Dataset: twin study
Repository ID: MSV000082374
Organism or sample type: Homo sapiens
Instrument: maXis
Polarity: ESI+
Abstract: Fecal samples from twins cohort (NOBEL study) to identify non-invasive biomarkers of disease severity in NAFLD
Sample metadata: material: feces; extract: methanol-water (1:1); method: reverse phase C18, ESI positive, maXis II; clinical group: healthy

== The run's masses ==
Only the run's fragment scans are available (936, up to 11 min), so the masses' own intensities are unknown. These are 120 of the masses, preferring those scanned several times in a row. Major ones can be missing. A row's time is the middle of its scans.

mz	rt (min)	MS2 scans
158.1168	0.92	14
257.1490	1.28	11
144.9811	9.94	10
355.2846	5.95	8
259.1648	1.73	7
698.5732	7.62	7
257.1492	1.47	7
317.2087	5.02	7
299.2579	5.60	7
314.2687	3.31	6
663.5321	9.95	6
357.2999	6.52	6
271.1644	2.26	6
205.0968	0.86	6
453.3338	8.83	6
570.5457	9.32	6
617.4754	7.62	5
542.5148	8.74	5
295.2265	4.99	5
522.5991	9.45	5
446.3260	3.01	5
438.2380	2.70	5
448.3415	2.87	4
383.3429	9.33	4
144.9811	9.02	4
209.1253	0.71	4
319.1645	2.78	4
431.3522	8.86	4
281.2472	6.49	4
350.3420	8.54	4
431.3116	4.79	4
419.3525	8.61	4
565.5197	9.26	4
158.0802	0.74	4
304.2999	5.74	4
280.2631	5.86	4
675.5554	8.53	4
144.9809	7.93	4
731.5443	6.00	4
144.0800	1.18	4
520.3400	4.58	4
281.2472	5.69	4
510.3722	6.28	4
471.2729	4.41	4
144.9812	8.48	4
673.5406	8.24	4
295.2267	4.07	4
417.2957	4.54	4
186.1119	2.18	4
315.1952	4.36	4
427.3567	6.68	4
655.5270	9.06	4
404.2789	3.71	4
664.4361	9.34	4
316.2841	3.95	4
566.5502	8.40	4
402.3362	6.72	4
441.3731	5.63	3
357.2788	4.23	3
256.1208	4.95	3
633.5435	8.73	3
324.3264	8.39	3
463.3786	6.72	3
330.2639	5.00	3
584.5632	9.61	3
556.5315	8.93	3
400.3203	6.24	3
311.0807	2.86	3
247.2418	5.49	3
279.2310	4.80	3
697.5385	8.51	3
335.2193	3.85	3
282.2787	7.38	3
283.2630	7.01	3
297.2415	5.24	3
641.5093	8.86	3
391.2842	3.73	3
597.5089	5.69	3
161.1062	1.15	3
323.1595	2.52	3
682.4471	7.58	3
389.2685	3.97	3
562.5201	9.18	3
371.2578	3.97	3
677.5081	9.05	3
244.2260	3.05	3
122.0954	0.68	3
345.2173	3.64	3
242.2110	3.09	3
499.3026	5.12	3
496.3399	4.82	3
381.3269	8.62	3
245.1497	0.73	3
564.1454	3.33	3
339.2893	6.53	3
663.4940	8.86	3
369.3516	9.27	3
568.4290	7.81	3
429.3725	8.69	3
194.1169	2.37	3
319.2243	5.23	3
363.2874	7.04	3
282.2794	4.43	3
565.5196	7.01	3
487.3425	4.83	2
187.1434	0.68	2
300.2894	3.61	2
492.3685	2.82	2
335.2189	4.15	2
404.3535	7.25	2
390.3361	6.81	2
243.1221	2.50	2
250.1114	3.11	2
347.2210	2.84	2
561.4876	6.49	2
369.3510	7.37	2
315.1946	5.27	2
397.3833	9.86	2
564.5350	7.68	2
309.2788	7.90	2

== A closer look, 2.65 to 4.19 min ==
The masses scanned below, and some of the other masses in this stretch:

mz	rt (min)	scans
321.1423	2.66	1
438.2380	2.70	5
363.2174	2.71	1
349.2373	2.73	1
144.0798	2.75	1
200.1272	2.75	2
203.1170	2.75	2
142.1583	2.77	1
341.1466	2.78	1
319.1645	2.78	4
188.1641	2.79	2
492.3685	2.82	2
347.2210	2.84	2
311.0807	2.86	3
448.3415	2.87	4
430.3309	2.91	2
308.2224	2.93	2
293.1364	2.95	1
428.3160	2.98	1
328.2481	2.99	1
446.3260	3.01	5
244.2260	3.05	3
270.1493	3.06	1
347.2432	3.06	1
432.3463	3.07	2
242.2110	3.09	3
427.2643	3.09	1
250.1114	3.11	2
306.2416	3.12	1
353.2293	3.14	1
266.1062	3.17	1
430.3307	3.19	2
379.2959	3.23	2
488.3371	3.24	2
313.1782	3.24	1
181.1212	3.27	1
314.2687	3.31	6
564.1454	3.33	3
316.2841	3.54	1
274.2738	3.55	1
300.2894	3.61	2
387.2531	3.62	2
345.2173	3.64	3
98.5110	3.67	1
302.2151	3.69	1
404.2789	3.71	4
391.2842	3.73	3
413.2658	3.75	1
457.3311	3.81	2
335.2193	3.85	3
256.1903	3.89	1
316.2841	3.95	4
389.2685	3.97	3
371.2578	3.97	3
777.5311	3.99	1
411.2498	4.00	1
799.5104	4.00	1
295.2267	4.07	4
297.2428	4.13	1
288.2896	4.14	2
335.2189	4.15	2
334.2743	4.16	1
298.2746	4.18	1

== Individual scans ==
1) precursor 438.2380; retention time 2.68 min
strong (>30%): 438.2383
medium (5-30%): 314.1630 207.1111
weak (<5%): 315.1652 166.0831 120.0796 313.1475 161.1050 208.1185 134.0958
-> Small ions: 134.0958 C9H12N+, 120.0796 C8H10N+. Commonly read as 120.0796 (phenylalanine immonium), though other structures fit.

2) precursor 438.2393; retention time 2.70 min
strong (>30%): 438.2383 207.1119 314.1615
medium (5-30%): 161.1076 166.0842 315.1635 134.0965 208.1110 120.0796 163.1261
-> Small ions: 134.0965 C9H12N+, 120.0796 C8H10N+.

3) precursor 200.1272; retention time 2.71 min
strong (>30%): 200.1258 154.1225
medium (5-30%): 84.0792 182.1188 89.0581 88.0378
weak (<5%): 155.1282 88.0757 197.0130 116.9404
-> Composition C10H18NO3+; not identified further. (p = 0.97). Likely class: Carboxylic acids and derivatives. This scan alone may not settle the call.
Fragment ions:
- 88.0757: C4H10NO+
- 154.1225: C9H16NO+ (loss of CH2O2)
- 200.1258: precursor

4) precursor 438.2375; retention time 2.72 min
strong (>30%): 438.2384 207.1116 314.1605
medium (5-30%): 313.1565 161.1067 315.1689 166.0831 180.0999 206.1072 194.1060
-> Small ions: 161.1067 C10H13N2+.

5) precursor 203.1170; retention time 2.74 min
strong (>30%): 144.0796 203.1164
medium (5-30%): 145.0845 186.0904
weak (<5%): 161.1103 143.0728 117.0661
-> Likely formula C12H14N2O ([M+H]+, ion C12H15N2O+). (p = 0.96). Likely class: Indoles and derivatives.
Chance of each structure for C12H14N2O [M+H]+:
- N-Acetyltryptamine, CC(=O)NCCc1c[nH]c2ccccc12 0.19
- not listed 0.81
Fragment ions:
- 144.0796: C10H10N+ (loss of C2H5NO)
- 186.0904: C12H12NO+ (loss of NH3)
- 203.1164: precursor

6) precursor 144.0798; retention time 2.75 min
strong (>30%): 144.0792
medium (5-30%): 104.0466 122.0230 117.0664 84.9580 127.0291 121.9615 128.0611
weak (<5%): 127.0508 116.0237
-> Ion formula probably C10H10N+. This scan alone may not settle the call.

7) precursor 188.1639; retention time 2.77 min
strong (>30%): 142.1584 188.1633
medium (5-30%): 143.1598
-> Likely formula C10H21NO2 ([M+H]+, ion C10H22NO2+). (p = 0.91). Likely class: Carboxylic acids and derivatives.
Fragment ions:
- 142.1584: C9H20N+ (loss of CH2O2)
- 188.1633: precursor

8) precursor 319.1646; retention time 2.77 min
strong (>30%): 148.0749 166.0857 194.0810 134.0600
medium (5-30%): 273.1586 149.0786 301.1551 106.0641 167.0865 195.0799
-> Likely formula C17H22N2O4 ([M+H]+, ion C17H23N2O4+). (p = 0.85).
Fragment ions:
- 106.0641: C7H8N+
- 134.0600: C8H8NO+
- 148.0749: C9H10NO+
- 166.0857: C9H12NO2+
- 194.0810: C10H12NO3+
- 195.0799: C14H11O+
- 273.1586: C16H21N2O2+ (loss of CH2O2)

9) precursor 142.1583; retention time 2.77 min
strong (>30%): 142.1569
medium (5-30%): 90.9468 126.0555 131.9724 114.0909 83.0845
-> Composition C9H20N+; not identified further. Possibly formed in the source.

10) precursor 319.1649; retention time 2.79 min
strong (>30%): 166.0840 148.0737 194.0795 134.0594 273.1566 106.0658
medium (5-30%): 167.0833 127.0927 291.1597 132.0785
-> Likely formula C17H22N2O4 ([M+H]+, ion C17H23N2O4+).

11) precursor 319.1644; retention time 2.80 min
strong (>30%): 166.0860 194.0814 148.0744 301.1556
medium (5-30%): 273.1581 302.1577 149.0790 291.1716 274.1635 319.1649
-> Likely formula C17H22N2O4 ([M+H]+, ion C17H23N2O4+). This scan alone may not settle the call. (p = 0.78).
Chance of each structure for C17H22N2O4 [M+H]+:
- CCc1c(Cc2[nH]c(C(=O)O)c(C)c2CC)[nH]c(C(=O)O)c1C 0.17
- not listed 0.83
Fragment ions:
- 148.0744: C9H10NO+
- 166.0860: C9H12NO2+
- 273.1581: C16H21N2O2+ (loss of CH2O2)
- 319.1649: precursor

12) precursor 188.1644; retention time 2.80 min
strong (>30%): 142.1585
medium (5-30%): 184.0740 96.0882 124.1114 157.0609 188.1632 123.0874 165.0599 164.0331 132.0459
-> Likely formula C10H21NO2 ([M+H]+, ion C10H22NO2+). (p = 0.93). Likely class: Carboxylic acids and derivatives.
Fragment ions:
- 124.1114: C8H14N+
- 142.1585: C9H20N+ (loss of CH2O2)
- 188.1632: precursor

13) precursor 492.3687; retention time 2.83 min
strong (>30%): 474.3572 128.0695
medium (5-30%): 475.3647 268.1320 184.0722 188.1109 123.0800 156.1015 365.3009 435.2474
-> Ion formula probably C29H50NO5+. (p = 0.62).
Fragment ions:
- 123.0800: C8H11O+
- 128.0695: C6H10NO2+
- 156.1015: C8H14NO2+
- 268.1320: C17H18NO2+
- 474.3572: C29H48NO4+ (loss of H2O)
- 475.3647: C29H49NO4+•

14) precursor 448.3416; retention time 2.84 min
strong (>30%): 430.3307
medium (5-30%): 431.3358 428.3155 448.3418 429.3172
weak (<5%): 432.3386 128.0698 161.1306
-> Composition C27H46NO4+; not identified further. (p = 1.00). Likely class: Steroids and steroid derivatives.
Fragment ions:
- 128.0698: C6H10NO2+
- 430.3307: C27H44NO3+ (loss of H2O)
- 448.3418: precursor

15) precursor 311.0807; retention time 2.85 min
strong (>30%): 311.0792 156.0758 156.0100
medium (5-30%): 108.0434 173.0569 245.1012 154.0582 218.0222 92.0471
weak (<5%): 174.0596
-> C12H14N4O4S, [M+H]+: Sulfadimethoxine or an isomer (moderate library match). COc1cc(NS(=O)(=O)c2ccc(N)cc2)nc(OC)n1 Ambiguous: Sulfadoxine (COc1ncnc(NS(=O)(=O)c2ccc(N)cc2)c1OC) fits too. Class: Benzene and substituted derivatives.
Fragment ions:
- 108.0434: C6H6NO+
- 156.0100: C6H6NO2S+
- 156.0758: C6H10N3O2+
- 173.0569: C9H7N3O+•
- 218.0222: C6H8N3O4S+ (loss of C6H7N)
- 245.1012: C12H13N4O2+ (loss of H2O2S)
- 311.0792: precursor

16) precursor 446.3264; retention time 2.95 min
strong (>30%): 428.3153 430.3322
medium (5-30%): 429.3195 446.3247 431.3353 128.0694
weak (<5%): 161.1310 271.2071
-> Composition C27H44NO4+; not identified further. (p = 0.99). Likely class: Steroids and steroid derivatives.
Fragment ions:
- 128.0694: C6H10NO2+
- 428.3153: C27H42NO3+ (loss of H2O)
- 446.3247: precursor

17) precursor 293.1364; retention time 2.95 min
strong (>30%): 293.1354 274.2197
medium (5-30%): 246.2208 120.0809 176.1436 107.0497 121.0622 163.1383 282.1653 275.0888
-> Small ions: 120.0809 C8H10N+. Commonly read as 120.0809 (phenylalanine immonium), though other structures fit.

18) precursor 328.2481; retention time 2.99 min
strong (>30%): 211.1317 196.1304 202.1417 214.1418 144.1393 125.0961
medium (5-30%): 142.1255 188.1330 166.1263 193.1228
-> Ion formula probably C18H34NO4+. Some main peaks are unassigned, so the spectrum may be mixed.

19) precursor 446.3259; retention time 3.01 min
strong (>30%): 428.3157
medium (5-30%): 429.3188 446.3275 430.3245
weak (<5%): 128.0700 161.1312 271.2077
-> Composition C27H44NO4+; not identified further. (p = 1.00). Likely class: Steroids and steroid derivatives.
Fragment ions:
- 428.3157: C27H42NO3+ (loss of H2O)
- 446.3275: precursor

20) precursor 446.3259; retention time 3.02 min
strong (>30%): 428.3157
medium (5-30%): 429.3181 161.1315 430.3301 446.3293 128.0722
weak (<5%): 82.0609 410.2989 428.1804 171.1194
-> Composition C27H44NO4+; not identified further. This scan alone may not settle the call. (p = 0.96).
Fragment ions:
- 161.1315: C12H17+
- 428.3157: C27H42NO3+ (loss of H2O)
- 446.3293: precursor

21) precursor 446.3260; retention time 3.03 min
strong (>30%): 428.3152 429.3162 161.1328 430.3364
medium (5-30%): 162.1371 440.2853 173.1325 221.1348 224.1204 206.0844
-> Composition C27H44NO4+; not identified further.

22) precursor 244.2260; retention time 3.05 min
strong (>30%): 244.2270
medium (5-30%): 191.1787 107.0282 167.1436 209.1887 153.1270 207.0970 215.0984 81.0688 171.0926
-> Ion formula probably C14H30NO2+.

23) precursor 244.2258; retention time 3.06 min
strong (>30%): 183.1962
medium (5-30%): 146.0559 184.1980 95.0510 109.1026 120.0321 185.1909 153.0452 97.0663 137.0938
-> Ion formula probably C14H30NO2+. This scan alone may not settle the call.

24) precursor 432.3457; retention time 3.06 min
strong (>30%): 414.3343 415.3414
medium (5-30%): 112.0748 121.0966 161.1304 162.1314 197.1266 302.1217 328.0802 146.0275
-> Composition C27H46NO3+; not identified further. (p = 0.94).
Fragment ions:
- 112.0748: C6H10NO+
- 414.3343: C27H44NO2+ (loss of H2O)
- 415.3414: C27H45NO2+•

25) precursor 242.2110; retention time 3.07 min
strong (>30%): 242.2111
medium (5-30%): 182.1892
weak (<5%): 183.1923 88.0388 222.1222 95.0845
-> Likely formula C14H27NO2 ([M+H]+, ion C14H28NO2+). (p = 0.93).
Fragment ions:
- 182.1892: C12H24N+ (loss of C2H4O2)
- 242.2111: precursor

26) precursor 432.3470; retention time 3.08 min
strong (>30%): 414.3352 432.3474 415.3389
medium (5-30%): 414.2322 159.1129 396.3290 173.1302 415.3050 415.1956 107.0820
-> Composition C27H46NO3+; not identified further.

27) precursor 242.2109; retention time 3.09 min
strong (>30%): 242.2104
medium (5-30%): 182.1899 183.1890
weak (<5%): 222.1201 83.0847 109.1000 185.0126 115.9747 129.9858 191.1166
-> Composition C14H28NO2+; not identified further. This scan alone may not settle the call. (p = 0.92).
Chance of each structure:
- N-(11-oxododecyl)acetamide, CC(=O)CCCCCCCCCCNC(C)=O as [M+H]+ 0.06
- N-[(10R,11S)-10,11-dihydroxydodecyl]acetamide, CC(=O)NCCCCCCCCCC(O)C(C)O as [M+H-H2O]+ 0.03
- 2-aminododec-8-en-3-yl acetate, CCCC=CCCCCC(OC(C)=O)C(C)N as [M+H]+ 0.03
- not listed 0.88
Fragment ions:
- 83.0847: C6H11+
- 109.1000: C8H13+
- 182.1899: C12H24N+ (loss of C2H4O2)
- 242.2104: precursor

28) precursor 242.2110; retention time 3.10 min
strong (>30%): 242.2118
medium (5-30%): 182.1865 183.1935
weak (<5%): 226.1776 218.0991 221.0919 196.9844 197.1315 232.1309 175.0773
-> Ion formula probably C14H28NO2+.

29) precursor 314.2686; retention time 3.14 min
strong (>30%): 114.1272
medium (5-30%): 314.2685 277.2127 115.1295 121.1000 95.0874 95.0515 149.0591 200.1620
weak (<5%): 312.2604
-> Likely formula C18H35NO3 ([M+H]+, ion C18H36NO3+). (p = 0.84).
Fragment ions:
- 114.1272: C7H16N+
- 121.1000: C9H13+
- 314.2685: precursor

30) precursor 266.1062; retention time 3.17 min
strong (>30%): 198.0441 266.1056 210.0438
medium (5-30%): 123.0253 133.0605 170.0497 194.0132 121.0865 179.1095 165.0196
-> Precursor loses C4H8 to 210.0438, C5H8 to 198.0441.

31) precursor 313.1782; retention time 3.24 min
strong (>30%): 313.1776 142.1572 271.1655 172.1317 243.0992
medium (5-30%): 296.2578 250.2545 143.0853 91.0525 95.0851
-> Ion formula probably C20H25O3+. The call may need more than this one scan. Some main peaks are unassigned, so the spectrum may be mixed.

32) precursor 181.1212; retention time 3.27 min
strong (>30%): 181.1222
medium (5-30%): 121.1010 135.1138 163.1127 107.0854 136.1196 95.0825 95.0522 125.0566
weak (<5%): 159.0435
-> Composition C11H17O2+; not identified further. This scan alone may not settle the call.

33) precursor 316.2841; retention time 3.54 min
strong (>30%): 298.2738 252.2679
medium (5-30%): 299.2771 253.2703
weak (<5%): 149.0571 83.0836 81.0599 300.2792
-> Composition C18H38NO3+; not identified further. Another ion of the same compound would help confirm this. (p = 0.92).
Fragment ions:
- 252.2679: C17H34N+ (loss of CH2O2 + H2O)
- 298.2738: C18H36NO2+ (loss of H2O)

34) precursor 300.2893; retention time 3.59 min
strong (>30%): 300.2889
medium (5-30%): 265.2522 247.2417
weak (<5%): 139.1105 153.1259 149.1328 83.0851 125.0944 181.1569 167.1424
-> Composition C18H38NO2+; not identified further. (p = 0.99). Likely class: Fatty Acyls.
Fragment ions:
- 83.0851: C6H11+
- 139.1105: C9H15O+
- 149.1328: C11H17+
- 153.1259: C10H17O+
- 247.2417: C18H31+ (loss of 2 H2O + NH3)
- 265.2522: C18H33O+ (loss of H2O + NH3)
- 300.2889: precursor

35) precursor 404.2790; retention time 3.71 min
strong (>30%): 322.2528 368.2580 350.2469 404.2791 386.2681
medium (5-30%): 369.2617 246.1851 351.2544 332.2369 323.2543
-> Likely formula C24H37NO4 ([M+H]+, ion C24H38NO4+). (p = 0.93).
Fragment ions:
- 246.1851: C16H24NO+
- 322.2528: C23H32N+
- 332.2369: C24H30N+
- 350.2469: C24H32NO+ (loss of 3 H2O)
- 351.2544: C24H33NO+•
- 368.2580: C24H34NO2+ (loss of 2 H2O)
- 386.2681: C24H36NO3+ (loss of H2O)
- 404.2791: precursor

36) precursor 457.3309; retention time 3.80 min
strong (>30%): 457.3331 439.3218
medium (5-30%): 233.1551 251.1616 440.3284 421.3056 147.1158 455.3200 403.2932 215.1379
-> Small ions: 147.1158 C11H15+.

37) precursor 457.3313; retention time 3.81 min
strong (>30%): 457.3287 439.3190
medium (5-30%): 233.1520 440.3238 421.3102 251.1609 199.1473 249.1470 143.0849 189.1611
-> Composition C29H45O4+; not identified further. (p = 0.98).
Fragment ions:
- 143.0849: C11H11+
- 199.1473: C15H19+
- 233.1520: C15H21O2+
- 249.1470: C15H21O3+
- 421.3102: C29H41O2+ (loss of 2 H2O)
- 439.3190: C29H43O3+ (loss of H2O)
- 457.3287: precursor

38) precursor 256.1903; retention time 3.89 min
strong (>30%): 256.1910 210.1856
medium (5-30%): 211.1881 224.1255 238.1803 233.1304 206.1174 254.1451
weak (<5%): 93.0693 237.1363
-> Ion formula probably C14H26NO3+.

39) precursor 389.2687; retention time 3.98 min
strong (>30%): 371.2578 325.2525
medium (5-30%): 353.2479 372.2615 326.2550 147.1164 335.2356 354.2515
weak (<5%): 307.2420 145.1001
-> Composition C24H37O4+; not identified further. (p = 1.00). Likely class: Steroids and steroid derivatives.
Fragment ions:
- 145.1001: C11H13+
- 147.1164: C11H15+
- 307.2420: C23H31+
- 325.2525: C23H33O+ (loss of CH2O2 + H2O)
- 335.2356: C24H31O+ (loss of 3 H2O)
- 371.2578: C24H35O3+ (loss of H2O)

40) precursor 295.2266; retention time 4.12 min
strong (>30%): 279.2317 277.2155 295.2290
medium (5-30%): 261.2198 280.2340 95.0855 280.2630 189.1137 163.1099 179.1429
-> Composition C18H31O3+; not identified further.

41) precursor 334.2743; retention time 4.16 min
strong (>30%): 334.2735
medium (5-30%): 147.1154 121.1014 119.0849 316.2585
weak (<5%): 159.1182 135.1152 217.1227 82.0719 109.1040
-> Composition C21H36NO2+; not identified further.

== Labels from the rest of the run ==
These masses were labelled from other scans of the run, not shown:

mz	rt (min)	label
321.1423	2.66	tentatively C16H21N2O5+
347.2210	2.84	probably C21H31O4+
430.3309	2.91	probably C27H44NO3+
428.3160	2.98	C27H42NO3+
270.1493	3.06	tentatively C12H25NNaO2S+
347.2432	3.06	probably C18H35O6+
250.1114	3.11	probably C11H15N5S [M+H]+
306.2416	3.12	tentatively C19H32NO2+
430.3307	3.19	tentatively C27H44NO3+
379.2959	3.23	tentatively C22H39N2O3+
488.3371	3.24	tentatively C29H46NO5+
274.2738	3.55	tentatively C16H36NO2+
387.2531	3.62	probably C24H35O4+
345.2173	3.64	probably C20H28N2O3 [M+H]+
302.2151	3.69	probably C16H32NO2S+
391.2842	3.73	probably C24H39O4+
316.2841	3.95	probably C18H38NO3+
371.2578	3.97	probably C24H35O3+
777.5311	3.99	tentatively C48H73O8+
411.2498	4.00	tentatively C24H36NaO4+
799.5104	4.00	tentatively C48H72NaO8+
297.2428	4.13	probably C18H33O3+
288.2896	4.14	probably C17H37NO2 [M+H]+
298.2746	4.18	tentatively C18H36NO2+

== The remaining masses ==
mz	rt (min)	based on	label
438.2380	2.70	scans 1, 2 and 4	unassigned
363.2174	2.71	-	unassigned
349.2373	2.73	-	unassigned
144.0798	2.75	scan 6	tentatively C10H10N+
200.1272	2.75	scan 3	probably C10H18NO3+
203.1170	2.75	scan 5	probably C12H14N2O [M+H]+
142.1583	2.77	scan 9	probably C9H20N+
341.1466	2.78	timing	probably [M+Na]+ of the molecule that gives 319.1645 (C17H22N2O4)
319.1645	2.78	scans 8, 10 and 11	probably C17H22N2O4 [M+H]+
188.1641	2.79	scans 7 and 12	probably C10H21NO2 [M+H]+
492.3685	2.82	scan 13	tentatively C29H50NO5+
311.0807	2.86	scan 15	tentatively Sulfadimethoxine or an isomer, C12H14N4O4S [M+H]+, often an added standard
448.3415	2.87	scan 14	C27H46NO4+
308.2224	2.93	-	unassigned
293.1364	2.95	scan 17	unassigned
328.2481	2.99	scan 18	tentatively C18H34NO4+ (the spectrum may be mixed)
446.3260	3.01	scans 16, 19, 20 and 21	C27H44NO4+
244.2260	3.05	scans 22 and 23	tentatively C14H30NO2+
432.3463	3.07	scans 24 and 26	C27H46NO3+
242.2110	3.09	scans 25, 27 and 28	probably C14H27NO2 [M+H]+
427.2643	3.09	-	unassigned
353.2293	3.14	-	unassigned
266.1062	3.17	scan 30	unassigned
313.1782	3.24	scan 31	tentatively C20H25O3+ (the spectrum may be mixed)
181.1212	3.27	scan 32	probably C11H17O2+
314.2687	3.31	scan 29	probably C18H35NO3 [M+H]+
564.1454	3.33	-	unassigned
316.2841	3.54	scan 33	probably C18H38NO3+
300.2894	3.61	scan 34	C18H38NO2+
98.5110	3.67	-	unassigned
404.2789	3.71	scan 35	probably C24H37NO4 [M+H]+
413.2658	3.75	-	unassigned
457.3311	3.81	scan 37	C29H45O4+
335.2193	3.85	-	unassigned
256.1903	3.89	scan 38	tentatively C14H26NO3+
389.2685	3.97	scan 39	C24H37O4+
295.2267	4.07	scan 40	probably C18H31O3+
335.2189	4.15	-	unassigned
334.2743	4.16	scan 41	probably C21H36NO2+

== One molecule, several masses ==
- At 2.78 min, 2 masses probably come from one molecule, C17H22N2O4: 319.1645 [M+H]+ and 341.1466 [M+Na]+.